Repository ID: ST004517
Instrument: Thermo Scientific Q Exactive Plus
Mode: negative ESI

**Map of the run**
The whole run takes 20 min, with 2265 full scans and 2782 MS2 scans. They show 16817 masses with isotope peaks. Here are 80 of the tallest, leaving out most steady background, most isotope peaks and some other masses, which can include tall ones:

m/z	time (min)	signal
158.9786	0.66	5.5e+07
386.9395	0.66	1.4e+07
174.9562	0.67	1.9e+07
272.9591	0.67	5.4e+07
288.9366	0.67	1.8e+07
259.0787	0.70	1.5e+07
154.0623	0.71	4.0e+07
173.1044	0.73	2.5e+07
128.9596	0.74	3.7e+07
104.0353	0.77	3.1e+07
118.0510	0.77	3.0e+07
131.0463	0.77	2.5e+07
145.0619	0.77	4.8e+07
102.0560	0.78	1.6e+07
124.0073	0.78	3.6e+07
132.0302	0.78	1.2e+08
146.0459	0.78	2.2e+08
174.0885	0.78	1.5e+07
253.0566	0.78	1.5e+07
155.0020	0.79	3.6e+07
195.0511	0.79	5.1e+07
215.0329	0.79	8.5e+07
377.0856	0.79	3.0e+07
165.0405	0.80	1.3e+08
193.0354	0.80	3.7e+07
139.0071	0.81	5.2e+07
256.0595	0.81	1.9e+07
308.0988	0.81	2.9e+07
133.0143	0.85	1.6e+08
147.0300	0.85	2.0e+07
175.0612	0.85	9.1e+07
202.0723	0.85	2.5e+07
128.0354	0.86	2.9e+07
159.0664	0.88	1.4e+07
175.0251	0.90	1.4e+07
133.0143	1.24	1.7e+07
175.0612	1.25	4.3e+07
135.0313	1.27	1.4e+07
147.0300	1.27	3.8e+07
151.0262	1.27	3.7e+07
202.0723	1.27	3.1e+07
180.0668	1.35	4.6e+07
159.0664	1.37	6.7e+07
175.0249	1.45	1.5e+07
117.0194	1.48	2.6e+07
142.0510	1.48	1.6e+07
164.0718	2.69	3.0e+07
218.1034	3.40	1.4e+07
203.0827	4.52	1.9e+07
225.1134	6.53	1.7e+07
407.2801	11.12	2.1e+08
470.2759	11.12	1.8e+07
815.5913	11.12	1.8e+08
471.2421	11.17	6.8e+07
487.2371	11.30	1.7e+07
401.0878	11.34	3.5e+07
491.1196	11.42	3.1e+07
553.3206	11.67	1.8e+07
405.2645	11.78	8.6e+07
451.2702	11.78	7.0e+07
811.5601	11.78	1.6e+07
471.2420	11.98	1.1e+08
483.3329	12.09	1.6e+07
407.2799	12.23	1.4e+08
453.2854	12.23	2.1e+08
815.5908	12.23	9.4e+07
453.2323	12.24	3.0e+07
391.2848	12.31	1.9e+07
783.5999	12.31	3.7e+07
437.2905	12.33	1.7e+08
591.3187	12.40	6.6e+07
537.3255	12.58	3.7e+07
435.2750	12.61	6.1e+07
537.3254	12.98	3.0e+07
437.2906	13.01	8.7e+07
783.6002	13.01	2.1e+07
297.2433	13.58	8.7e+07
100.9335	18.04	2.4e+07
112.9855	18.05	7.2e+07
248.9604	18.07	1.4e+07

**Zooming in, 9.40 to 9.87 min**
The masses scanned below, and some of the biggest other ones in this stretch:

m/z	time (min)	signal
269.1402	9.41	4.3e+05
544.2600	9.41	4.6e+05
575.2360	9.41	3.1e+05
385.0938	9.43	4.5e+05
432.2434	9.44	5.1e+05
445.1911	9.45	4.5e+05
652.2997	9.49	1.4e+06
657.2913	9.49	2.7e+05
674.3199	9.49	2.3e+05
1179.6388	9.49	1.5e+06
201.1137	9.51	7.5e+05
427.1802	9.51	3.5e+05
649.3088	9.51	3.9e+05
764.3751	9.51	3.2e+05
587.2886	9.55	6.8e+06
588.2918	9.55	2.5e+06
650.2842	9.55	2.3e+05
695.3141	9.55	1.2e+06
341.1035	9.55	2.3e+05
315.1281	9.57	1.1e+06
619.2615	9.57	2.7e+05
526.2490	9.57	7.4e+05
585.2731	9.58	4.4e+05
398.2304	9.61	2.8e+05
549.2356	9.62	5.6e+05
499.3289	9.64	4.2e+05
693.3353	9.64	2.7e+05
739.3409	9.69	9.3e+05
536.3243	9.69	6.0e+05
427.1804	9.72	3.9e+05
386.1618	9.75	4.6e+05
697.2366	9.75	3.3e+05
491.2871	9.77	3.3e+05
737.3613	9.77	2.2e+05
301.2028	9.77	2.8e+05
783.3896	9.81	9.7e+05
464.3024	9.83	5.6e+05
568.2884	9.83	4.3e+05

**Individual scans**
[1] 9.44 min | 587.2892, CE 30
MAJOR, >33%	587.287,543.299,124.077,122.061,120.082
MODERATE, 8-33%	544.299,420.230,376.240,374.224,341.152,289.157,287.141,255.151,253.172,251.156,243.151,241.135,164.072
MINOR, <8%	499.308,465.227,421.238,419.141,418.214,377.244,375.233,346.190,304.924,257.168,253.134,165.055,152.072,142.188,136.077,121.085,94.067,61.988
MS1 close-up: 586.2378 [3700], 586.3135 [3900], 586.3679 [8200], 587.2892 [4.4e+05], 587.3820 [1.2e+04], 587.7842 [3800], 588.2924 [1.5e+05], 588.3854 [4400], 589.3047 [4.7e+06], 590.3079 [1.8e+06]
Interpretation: Ion C33H39N4O6-, likely [M-H]- of C33H40N4O6; structure open. Likely class: Tetrapyrroles and derivatives.
Annotated peaks: 587.287 precursor | 543.299 C32H39N4O4- (loss of CO2) | 418.214 C25H28N3O3- | 376.240 C24H30N3O- | 375.233 C26H31O2- | 374.224 C24H28N3O- | 341.152 C19H21N2O4- | 287.141 C16H19N2O3- | 255.151 C16H19N2O- | 253.172 C17H21N2- | 253.134 C16H17N2O- | 251.156 C17H19N2- | 243.151 C15H19N2O- | 241.135 C15H17N2O- | 164.072 C9H10NO2- | 152.072 C8H10NO2- | 136.077 C8H10NO- | 124.077 C7H10NO- | 122.061 C7H8NO- | 120.082 C8H10N-

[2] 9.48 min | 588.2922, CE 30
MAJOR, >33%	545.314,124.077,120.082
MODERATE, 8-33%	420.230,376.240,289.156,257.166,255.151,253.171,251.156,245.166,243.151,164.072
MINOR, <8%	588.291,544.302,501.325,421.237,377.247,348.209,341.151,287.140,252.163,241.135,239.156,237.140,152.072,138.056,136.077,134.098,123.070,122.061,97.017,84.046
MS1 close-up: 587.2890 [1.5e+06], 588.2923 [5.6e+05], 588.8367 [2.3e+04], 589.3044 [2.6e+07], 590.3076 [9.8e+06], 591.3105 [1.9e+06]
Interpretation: Ion C33H39N4O6-, likely [M-H]- of C33H40N4O6; structure open. Likely class: Tetrapyrroles and derivatives. The selected precursor is its M+1 isotope peak.

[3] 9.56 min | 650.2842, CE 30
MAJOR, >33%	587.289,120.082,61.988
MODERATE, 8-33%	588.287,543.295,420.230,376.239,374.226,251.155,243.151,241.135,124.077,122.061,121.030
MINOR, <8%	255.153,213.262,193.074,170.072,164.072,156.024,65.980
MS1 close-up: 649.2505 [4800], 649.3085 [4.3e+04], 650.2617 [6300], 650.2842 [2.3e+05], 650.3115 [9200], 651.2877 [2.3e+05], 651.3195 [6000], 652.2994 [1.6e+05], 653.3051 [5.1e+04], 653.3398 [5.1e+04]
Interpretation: Comes out with scan 1, and the two masses fit one molecule, C33H40N4O6, as [M-H]- there and [M+NO3]- here. Without that clue: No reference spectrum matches. No confident formula.

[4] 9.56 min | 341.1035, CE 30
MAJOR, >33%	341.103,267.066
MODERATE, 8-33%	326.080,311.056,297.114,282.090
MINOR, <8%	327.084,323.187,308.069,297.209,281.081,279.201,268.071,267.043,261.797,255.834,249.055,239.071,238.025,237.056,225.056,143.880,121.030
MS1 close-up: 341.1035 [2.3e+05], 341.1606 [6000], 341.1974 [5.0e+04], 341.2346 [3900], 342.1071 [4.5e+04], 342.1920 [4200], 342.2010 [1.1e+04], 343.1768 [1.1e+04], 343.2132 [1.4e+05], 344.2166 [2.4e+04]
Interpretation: The ion is C19H17O6-. Likely class: Stilbenes.
Annotated peaks: 341.103 precursor | 326.080 C18H14O6-• | 311.056 C17H11O6- (loss of C2H6) | 297.114 C18H17O4- (loss of CO2) | 282.090 C17H14O4-• | 281.081 C17H13O4- (loss of C2H4O2) | 267.066 C16H11O4- (loss of C3H6O2) | 249.055 C16H9O3- (loss of C3H8O3) | 239.071 C15H11O3- | 237.056 C15H9O3-

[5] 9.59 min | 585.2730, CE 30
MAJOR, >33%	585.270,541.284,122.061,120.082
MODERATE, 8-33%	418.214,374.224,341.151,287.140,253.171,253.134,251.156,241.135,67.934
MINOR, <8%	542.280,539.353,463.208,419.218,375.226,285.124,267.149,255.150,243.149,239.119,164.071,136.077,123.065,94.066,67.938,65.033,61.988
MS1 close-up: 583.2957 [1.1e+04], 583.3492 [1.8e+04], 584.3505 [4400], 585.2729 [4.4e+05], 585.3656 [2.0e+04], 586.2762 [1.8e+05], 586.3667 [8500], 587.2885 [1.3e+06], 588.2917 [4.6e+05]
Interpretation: Ion C33H37N4O6-, likely [M-H]- of C33H38N4O6; structure open. Likely class: Tetrapyrroles and derivatives.
Ranked candidates for C33H38N4O6 [M-H]-: CC=C1C(=Cc2[nH]c(C=c3[nH]c(=CC4=NC(=O)C(CC)=C4C)c(C)c3CCC(=O)O)c(CCC(=O)O)c2C)N=C(O)C1C, p=15% | C=CC1=C(C)C(Cc2[nH]c(C=c3[nH]c(=CC4=NC(=O)C(C)C4=CC)c(C)c3CCC(=O)O)c(CCC(=O)O)c2C)NC1=O, p=10% | irinotecan, CCc1c2c(nc3ccc(OC(=O)N4CCC(N5CCCCC5)CC4)cc13)-c1cc3c(c(=O)n1C2)COC(=O)C3(O)CC, p=9% | other, p=66%
Annotated peaks: 585.270 precursor | 541.284 C32H37N4O4- (loss of CO2) | 418.214 C25H28N3O3- | 374.224 C24H28N3O- | 341.151 C19H21N2O4- | 287.140 C16H19N2O3- | 285.124 C16H17N2O3- | 255.150 C16H19N2O- | 253.171 C17H21N2- | 253.134 C16H17N2O- | 251.156 C17H19N2- | 243.149 C15H19N2O- | 241.135 C15H17N2O- | 164.071 C9H10NO2- | 122.061 C7H8NO- | 120.082 C8H10N-

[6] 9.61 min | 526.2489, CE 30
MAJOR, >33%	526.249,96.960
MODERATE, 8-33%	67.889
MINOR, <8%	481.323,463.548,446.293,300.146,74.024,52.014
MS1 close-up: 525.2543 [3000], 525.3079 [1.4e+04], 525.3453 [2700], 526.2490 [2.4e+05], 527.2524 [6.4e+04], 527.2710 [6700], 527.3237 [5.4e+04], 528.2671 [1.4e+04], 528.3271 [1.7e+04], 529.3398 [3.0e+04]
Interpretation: Ion C26H40NO8S-, likely [M-H]- of C26H41NO8S; structure open. Likely class: Steroids and steroid derivatives.
Ranked candidates for C26H41NO8S [M-H]-: CC(CCC(=O)NCC(=O)O)C1CCC2C3C(O)C=C4CC(OS(=O)(=O)O)CCC4(C)C3CCC12C, p=22% | other, p=78%
Annotated peaks: 526.249 precursor | 96.960 HO4S-

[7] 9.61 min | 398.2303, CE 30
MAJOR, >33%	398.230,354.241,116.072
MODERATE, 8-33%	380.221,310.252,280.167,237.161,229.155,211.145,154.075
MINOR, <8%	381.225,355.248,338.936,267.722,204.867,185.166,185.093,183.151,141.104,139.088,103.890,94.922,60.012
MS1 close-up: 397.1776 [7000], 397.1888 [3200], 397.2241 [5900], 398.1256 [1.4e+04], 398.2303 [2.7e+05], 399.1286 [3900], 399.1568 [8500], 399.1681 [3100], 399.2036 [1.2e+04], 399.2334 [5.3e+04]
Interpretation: The ion is C19H32N3O6-.
Ranked candidates for C19H33N3O6 [M-H]-: CNCC1CCC(C(=O)NC(CCC(=O)NC(C)CCC(=O)O)C(=O)O)CC1, p=16% | other, p=84%
Annotated peaks: 398.230 precursor | 354.241 C18H32N3O4- (loss of CO2) | 280.167 C14H22N3O3- | 237.161 C13H21N2O2- | 229.155 C11H21N2O3- | 211.145 C11H19N2O2- | 185.166 C10H21N2O- | 183.151 C10H19N2O- | 141.104 C7H13N2O- | 116.072 C5H10NO2-

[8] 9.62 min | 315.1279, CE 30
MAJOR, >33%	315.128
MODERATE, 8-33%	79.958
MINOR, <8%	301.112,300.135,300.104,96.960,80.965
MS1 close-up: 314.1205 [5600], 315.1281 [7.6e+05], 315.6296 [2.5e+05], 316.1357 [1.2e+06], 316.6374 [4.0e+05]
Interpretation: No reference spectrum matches. Tentative formulas, best first: C15H23O5S- 0.53. Top candidate: [M-H]- of C15H24O5S. If C15H23O5S-: fragment formulas: 301.112 C14H21O5S-, 96.960 HO4S-, 80.965 HO3S-.

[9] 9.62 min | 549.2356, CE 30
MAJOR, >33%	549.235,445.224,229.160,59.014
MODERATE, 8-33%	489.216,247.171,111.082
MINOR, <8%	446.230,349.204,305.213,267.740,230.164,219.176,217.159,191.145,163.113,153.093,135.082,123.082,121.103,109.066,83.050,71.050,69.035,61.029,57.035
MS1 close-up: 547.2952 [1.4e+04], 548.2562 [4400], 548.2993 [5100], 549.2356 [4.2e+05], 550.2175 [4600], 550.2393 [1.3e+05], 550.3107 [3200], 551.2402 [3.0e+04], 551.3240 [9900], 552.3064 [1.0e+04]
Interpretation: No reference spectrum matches. No confident formula.

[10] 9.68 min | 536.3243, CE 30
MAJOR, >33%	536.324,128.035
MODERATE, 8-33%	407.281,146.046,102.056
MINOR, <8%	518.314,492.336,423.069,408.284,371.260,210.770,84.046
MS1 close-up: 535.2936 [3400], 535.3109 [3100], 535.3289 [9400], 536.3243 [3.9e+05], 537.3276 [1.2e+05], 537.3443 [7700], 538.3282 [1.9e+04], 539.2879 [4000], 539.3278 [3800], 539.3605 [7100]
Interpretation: The ion is C29H46NO8-. Likely class: Steroids and steroid derivatives.
Annotated peaks: 536.324 precursor | 407.281 C24H39O5- | 146.046 C5H8NO4- | 128.035 C5H6NO3- | 102.056 C4H8NO2-

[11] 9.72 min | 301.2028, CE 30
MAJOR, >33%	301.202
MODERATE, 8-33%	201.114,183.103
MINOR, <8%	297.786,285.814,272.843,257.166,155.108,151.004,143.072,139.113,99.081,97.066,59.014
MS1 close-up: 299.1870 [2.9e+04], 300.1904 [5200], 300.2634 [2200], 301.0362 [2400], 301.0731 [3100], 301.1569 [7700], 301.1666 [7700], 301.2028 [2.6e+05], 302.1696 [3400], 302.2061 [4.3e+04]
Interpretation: The ion is C16H29O5-. Likely class: Fatty Acyls.
Annotated peaks: 301.202 precursor | 201.114 C10H17O4- | 183.103 C10H15O3- | 155.108 C9H15O2- | 143.072 C7H11O3- | 139.113 C9H15O- | 99.081 C6H11O- | 97.066 C6H9O- | 59.014 C2H3O2-

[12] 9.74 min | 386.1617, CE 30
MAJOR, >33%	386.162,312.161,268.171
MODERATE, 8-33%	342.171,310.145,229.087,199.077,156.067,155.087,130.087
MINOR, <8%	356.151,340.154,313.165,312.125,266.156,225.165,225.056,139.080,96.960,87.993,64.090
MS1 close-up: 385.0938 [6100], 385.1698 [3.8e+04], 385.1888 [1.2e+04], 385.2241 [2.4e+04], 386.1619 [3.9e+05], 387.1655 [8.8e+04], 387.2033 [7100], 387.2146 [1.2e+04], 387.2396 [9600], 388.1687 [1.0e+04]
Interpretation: Tentative composition C21H24NO6-.
Annotated peaks: 386.162 precursor | 356.151 C20H22NO5- (loss of CH2O) | 342.171 C20H24NO4- (loss of CO2) | 312.161 C19H22NO3- (loss of C2H2O3) | 312.125 C18H18NO4- (loss of C3H6O2) | 310.145 C19H20NO3- (loss of C2H4O3) | 268.171 C18H22NO- | 229.087 C14H13O3- | 225.056 C14H9O3- | 199.077 C13H11O2- | 156.067 C7H10NO3- | 155.087 C12H11- | 130.087 C6H12NO2-

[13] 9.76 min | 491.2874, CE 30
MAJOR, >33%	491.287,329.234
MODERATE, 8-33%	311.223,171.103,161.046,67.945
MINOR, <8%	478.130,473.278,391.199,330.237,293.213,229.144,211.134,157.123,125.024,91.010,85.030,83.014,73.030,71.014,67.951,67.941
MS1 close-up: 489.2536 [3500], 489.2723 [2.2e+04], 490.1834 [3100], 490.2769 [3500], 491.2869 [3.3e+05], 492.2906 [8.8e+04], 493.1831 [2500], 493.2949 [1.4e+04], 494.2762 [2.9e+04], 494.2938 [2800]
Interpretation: Tentative composition C24H43O10-. This scan alone may not settle the call.
Annotated peaks: 491.287 precursor | 329.234 C18H33O5- | 311.223 C18H31O4- | 293.213 C18H29O3- | 229.144 C12H21O4- | 211.134 C12H19O3- | 171.103 C9H15O3- | 161.046 C6H9O5- | 157.123 C9H17O2- | 125.024 C6H5O3- | 85.030 C4H5O2- | 83.014 C4H3O2- | 73.030 C3H5O2- | 71.014 C3H3O2-

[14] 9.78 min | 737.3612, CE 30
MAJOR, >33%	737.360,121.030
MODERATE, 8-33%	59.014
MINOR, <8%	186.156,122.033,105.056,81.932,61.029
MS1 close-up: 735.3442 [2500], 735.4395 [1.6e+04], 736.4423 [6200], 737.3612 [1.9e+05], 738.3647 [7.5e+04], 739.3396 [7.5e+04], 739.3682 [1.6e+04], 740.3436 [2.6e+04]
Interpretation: Formula only (level 4): ion C34H57O17-; adduct uncertain.
Annotated peaks: 737.360 precursor | 121.030 C7H5O2- | 105.056 C4H9O3- | 61.029 C2H5O2- | 59.014 C2H3O2-

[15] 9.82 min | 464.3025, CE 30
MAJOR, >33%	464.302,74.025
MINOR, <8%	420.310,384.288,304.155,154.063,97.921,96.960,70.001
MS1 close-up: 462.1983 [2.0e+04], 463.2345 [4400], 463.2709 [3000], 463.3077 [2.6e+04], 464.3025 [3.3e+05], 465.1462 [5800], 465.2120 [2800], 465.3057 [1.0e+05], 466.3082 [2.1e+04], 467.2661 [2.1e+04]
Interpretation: glycocholic acid, CC(CCC(=O)NCC(=O)O)C1CCC2C3C(O)CC4CC(O)CCC4(C)C3CC(O)C12C or a close isomer (C26H43NO6, [M-H]-). Likely class: Steroids and steroid derivatives.
Ranked candidates for C26H43NO6 [M-H]-: glycocholic acid, CC(CCC(=O)NCC(=O)O)C1CCC2C3C(O)CC4CC(O)CCC4(C)C3CC(O)C12C, p=26% | glycohyocholic acid, CC(CCC(=O)NCC(=O)O)C1CCC2C3C(O)C(O)C4CC(O)CCC4(C)C3CCC12C, p=17% | CC(CCC(=O)NCC(=O)O)C1CCC2C3CC(O)C4CC(O)CCC4(C)C3CC(O)C12C, p=11% | CC(CCC(=O)NCC(=O)O)C1CCC2C3(O)CCC4CC(O)CCC4(C)C3CC(O)C12C, p=9% | other, p=37%
Annotated peaks: 464.302 precursor | 74.025 C2H4NO2-

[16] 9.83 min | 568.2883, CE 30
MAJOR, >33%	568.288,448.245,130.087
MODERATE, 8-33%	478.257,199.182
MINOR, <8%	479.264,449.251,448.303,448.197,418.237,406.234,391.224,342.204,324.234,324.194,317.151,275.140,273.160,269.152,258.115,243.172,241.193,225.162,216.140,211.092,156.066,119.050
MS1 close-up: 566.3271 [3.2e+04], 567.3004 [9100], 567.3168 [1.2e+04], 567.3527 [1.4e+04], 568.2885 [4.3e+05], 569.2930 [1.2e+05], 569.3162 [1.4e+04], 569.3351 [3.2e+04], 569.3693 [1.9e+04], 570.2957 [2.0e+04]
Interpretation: Ion C27H42N3O10-, likely [M-H]- of C27H43N3O10; structure open.
Annotated peaks: 568.288 precursor | 448.245 C23H34N3O6- | 406.234 C21H32N3O5- | 317.151 C17H21N2O4- | 243.172 C12H23N2O3- | 241.193 C13H25N2O2- | 199.182 C11H23N2O- | 130.087 C6H12NO2-

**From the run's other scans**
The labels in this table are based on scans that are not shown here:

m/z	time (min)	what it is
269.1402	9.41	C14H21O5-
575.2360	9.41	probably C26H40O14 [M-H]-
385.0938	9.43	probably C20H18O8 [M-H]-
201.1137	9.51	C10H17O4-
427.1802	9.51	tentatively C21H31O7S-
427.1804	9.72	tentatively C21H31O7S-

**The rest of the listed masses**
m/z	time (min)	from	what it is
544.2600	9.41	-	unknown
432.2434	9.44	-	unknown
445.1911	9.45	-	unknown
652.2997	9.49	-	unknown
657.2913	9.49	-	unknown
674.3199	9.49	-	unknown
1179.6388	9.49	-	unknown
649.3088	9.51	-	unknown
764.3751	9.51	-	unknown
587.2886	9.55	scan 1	probably C33H40N4O6 [M-H]-
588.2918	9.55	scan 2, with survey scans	probably an isotope peak of 587.2886
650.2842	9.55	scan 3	unknown
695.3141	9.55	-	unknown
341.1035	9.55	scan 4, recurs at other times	C19H17O6- (perhaps background, or a peak's tail)
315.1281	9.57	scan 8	unknown
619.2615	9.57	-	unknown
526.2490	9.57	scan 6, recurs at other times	probably C26H41NO8S [M-H]- (perhaps background, or a peak's tail)
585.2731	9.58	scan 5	probably C33H38N4O6 [M-H]-
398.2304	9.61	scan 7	C19H32N3O6-
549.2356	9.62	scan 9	unknown
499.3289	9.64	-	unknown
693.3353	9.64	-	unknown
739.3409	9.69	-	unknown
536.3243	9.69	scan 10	C29H46NO8-
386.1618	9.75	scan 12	tentatively C21H24NO6-
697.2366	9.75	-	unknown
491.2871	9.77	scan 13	tentatively C24H43O10-
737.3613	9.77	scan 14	C34H57O17-
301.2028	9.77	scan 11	C16H29O5-
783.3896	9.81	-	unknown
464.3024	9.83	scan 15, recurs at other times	glycocholic acid or an isomer, C26H43NO6 [M-H]- (perhaps background, or a peak's tail)
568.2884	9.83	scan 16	probably C27H43N3O10 [M-H]-